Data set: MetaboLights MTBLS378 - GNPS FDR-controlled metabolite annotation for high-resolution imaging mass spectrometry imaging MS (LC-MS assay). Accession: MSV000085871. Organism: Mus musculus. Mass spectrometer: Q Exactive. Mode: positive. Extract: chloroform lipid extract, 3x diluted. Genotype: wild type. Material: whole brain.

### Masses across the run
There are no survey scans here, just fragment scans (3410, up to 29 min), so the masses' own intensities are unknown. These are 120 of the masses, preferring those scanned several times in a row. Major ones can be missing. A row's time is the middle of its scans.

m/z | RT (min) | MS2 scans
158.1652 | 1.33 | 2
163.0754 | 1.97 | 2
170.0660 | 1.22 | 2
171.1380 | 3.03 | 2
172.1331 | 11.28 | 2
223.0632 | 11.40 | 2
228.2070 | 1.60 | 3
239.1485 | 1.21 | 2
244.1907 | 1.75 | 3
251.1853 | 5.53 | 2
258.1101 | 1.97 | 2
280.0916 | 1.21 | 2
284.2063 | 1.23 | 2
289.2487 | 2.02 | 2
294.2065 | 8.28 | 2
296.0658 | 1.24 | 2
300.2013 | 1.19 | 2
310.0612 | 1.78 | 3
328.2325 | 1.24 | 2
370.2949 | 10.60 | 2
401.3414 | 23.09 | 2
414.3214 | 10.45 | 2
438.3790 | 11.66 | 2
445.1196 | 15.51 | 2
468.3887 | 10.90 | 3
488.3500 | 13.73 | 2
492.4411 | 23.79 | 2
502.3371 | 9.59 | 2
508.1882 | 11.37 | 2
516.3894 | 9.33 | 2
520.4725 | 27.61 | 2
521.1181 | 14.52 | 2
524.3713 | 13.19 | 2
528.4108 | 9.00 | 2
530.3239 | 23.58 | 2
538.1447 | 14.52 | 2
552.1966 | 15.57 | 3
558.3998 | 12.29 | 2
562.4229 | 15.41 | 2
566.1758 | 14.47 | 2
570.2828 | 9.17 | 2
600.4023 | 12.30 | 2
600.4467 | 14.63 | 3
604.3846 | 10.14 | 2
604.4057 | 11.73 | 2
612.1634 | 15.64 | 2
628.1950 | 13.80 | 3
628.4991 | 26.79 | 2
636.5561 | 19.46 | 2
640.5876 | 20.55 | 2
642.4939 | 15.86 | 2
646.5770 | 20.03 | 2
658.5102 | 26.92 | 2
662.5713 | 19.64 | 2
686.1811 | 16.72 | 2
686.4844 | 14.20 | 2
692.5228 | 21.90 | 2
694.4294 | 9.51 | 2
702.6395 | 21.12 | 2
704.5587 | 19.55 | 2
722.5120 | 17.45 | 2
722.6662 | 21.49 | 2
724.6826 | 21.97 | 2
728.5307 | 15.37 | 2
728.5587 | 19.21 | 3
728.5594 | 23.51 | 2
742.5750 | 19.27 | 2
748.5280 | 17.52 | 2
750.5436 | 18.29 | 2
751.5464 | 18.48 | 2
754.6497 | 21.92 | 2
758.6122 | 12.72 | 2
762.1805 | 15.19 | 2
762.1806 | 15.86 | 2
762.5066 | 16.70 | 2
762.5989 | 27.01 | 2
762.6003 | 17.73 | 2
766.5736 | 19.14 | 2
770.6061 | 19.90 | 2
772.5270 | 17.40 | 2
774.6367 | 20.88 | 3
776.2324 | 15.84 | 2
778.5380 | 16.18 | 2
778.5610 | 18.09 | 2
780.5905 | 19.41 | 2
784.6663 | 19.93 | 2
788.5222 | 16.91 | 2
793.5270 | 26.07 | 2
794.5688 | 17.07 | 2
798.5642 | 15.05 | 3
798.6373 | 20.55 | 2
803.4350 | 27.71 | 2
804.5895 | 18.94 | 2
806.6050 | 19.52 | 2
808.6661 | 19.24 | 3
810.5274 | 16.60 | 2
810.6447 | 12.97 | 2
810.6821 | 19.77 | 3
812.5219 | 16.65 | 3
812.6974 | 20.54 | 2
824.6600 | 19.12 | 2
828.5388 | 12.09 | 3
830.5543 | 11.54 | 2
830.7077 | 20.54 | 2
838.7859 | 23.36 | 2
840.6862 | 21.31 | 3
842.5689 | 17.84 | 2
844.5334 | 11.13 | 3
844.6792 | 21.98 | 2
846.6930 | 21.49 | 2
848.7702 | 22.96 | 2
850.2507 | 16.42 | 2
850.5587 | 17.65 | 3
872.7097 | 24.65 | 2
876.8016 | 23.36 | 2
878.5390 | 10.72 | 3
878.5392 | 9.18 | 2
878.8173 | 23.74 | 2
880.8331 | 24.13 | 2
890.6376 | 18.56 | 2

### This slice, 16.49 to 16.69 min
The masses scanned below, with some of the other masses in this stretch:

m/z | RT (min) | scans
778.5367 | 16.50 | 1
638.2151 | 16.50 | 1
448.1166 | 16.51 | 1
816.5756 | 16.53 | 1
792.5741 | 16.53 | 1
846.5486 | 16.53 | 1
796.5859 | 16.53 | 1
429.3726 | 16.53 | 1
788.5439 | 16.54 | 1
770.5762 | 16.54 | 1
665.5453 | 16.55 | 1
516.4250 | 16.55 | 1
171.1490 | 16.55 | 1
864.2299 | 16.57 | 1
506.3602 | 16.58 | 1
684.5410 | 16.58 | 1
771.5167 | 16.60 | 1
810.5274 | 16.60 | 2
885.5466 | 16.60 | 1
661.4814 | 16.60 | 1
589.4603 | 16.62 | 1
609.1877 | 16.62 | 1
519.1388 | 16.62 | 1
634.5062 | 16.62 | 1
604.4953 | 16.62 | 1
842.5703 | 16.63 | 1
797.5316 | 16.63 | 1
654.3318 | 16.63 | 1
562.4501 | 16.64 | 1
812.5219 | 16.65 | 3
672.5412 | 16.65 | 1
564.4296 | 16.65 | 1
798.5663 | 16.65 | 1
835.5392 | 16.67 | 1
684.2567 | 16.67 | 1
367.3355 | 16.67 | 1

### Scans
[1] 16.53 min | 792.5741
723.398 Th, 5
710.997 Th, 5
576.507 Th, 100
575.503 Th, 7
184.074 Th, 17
Tentatively the lipid PS 36:0 (C42H82NO10P, [M+H]+).

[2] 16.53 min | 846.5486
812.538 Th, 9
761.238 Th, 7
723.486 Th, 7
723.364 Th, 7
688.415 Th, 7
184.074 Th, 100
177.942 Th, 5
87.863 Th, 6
Likely formula C44H80NO12P ([M+H]+, ion C44H81NO12P+).
Structure candidates for C44H80NO12P [M+H]+, most likely first: CCCCCCCCCCCCCCCC(=O)OCC(COP(=O)([O-])OCC[N+](C)(C)C)OC(=O)CCCC=CCC1C2CC(OO2)C1C=CC(CCCCC)OO, p=20% | CCC=CCC(O)C=CC1OC(O)CC(O)C1CC=CCCCC(=O)OC(COC(=O)CCCCCCCCCCCCCCC)COP(=O)([O-])OCC[N+](C)(C)C, p=8% | CCCCCCC=CCCCCCCCC(=O)OC(COC(=O)CCCCC(=O)CC1C(O)CC(O)C1C=CC(O)CCCCC)COP(=O)([O-])OCC[N+](C)(C)C, p=5% | CCCCCCC=CCCCCCCCC(=O)OCC(COP(=O)([O-])OCC[N+](C)(C)C)OC(=O)CCCCC(=O)CC1C(O)CC(O)C1C=CC(O)CCCCC, p=3% | CCCCCCC=CCCCCCCCC(=O)OCC(COP(=O)([O-])OCC[N+](C)(C)C)OC(=O)CCCC=CCC1C(O)CC(O)OC1C=CC(O)CCCCC, p=3% | not listed, p=61%

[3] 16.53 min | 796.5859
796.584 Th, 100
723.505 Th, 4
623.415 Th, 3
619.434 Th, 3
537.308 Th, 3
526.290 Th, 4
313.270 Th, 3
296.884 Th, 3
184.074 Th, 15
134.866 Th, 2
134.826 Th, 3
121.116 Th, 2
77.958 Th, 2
Ion formula probably C45H83NO8P+. Class: Glycerophospholipids.

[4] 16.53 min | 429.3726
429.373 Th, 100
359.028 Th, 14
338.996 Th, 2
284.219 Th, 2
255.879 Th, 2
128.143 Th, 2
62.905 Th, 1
Ion formula C29H49O2+; adduct and structure open. This scan alone may not settle the call.

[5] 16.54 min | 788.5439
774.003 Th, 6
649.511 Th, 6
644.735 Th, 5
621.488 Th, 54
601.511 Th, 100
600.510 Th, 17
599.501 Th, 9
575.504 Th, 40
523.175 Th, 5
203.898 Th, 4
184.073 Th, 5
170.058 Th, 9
Fragments: 600.510 C35H71NO4P+, 575.504 C37H67O4+, 184.073 C5H15NO4P+, 170.058 C4H13NO4P+. Ion formula probably C42H79NO10P+.

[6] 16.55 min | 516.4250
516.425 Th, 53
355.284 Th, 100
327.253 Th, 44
Ion formula probably C29H58NO6+.

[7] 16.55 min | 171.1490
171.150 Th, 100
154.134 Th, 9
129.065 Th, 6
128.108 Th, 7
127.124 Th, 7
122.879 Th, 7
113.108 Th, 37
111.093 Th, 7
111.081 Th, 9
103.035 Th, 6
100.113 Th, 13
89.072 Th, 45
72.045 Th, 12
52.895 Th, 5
Likely formula C9H18N2O ([M+H]+, ion C9H19N2O+).

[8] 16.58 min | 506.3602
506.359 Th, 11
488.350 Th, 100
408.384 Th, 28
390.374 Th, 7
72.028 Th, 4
Likely formula C26H52NO6P ([M+H]+, ion C26H53NO6P+). Class: Sphingolipids.

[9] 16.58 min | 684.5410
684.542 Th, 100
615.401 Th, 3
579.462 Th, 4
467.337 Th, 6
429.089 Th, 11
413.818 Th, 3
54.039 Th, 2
Ion formula probably C39H74NO8+. This scan alone may not settle the call.

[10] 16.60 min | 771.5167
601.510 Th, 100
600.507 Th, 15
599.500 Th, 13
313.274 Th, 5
Likely formula C42H75O10P ([M+H]+, ion C42H76O10P+). Class: Glycerophospholipids.

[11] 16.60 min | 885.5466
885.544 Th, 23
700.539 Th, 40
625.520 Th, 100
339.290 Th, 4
Likely formula C47H81O13P ([M+H]+, ion C47H82O13P+). Class: Glycerophospholipids.

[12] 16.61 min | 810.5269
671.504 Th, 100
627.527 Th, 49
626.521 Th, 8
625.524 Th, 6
Ion formula C44H77NO10P+; adduct and structure open. Class: Glycerophospholipids. This scan alone may not settle the call.

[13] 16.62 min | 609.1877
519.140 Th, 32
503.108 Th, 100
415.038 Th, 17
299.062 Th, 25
Likely siloxane background ion. This scan alone may not settle the call.

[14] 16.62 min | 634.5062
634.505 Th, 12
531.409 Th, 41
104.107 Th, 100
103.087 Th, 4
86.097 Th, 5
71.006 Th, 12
By mass alone: 104.107 C5H14NO+, 86.097 C5H12N+. Possible markers: 104.107 (choline).

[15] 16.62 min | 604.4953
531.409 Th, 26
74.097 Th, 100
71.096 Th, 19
Ion formula probably C37H66NO5+.

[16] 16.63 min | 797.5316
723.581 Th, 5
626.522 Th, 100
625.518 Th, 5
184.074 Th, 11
Ion formula probably C44H78O10P+.

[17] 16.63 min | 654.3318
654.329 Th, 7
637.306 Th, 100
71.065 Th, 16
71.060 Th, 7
[M+NH4]+ of C33H50O8P2; best candidate, uncertain: CC(C)(C)c1ccc(OP2(=O)OCC3(CO2)COP(=O)(Oc2ccc(C(C)(C)C)cc2C(C)(C)C)OC3)c(C(C)(C)C)c1. This scan alone may not settle the call.
Structure candidates for C33H50O8P2 [M+NH4]+, most likely first: CC(C)(C)c1ccc(OP2(=O)OCC3(CO2)COP(=O)(Oc2ccc(C(C)(C)C)cc2C(C)(C)C)OC3)c(C(C)(C)C)c1, p=58% | not listed, p=42%

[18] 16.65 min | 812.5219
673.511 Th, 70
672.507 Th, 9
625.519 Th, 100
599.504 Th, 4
Ion formula probably C47H75NO8P+.

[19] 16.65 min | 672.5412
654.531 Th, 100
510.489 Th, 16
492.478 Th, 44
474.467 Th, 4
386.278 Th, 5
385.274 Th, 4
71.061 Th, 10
Peaks explained: 654.531 C38H72NO7+, 510.489 C32H64NO3+, 492.478 C32H62NO2+. Likely the lipid HexCer 32:1;O2 (C38H73NO8, [M+H]+).

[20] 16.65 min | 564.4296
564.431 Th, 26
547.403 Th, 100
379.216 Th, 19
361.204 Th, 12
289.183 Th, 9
Tentatively Propanoic acid, 3,3'-sulfonylbis-, didodecyl ester, CCCCCCCCCCCCOC(=O)CCS(=O)(=O)CCC(=O)OCCCCCCCCCCCC or a related isomer (C30H58O6S, [M+NH4]+).

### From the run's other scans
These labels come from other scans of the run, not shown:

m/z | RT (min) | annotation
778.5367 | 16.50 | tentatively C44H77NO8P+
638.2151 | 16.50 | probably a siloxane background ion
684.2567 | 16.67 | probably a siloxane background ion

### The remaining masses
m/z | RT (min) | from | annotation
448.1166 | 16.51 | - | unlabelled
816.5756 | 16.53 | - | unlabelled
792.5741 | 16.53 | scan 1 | tentatively PS 36:0, C42H82NO10P [M+H]+
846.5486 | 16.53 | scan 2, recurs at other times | probably C44H80NO12P [M+H]+ (perhaps background, or a peak's tail)
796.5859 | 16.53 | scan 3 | tentatively C45H83NO8P+
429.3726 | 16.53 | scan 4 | probably C29H49O2+
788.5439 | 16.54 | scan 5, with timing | probably [M+NH4]+ of the molecule that gives 771.5167 (C42H75O10P)
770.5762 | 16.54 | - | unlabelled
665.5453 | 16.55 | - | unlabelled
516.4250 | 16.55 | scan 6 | tentatively C29H58NO6+
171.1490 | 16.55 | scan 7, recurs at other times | probably C9H18N2O [M+H]+ (perhaps background, or a peak's tail)
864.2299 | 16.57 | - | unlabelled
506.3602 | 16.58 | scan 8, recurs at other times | probably C26H52NO6P [M+H]+ (perhaps background, or a peak's tail)
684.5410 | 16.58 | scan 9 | tentatively C39H74NO8+
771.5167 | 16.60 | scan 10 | probably C42H75O10P [M+H]+
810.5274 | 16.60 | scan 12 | probably C44H77NO10P+
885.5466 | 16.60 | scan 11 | probably C47H81O13P [M+H]+
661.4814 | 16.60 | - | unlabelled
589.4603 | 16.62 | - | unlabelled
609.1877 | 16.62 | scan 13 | probably a siloxane background ion
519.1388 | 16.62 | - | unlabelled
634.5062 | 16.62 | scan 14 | unlabelled
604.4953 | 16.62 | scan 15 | tentatively C37H66NO5+
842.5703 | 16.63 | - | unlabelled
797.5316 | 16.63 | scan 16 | tentatively C44H78O10P+
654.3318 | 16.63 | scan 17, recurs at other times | tentatively CC(C)(C)c1ccc(OP2(=O)OCC3(CO2)COP(=O)(Oc2ccc(C(C)(C)C)cc2C(C)(C)C)OC3)c(C(C)(C)C)c1, C33H50O8P2 [M+NH4]+, usually a lab contaminant (perhaps background, or a peak's tail)
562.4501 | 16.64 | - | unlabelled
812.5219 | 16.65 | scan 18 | tentatively C47H75NO8P+
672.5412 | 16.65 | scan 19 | likely HexCer 32:1;O2, C38H73NO8 [M+H]+
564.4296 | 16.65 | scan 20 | tentatively Propanoic acid, 3,3'-sulfonylbis-, didodecyl ester or an isomer, C30H58O6S [M+NH4]+, usually a lab contaminant
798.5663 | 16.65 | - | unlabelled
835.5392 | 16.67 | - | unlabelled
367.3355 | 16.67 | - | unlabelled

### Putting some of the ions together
- At 16.60 min, 2 masses probably come from one molecule, C42H75O10P: 771.5167 [M+H]+ and 788.5439 [M+NH4]+.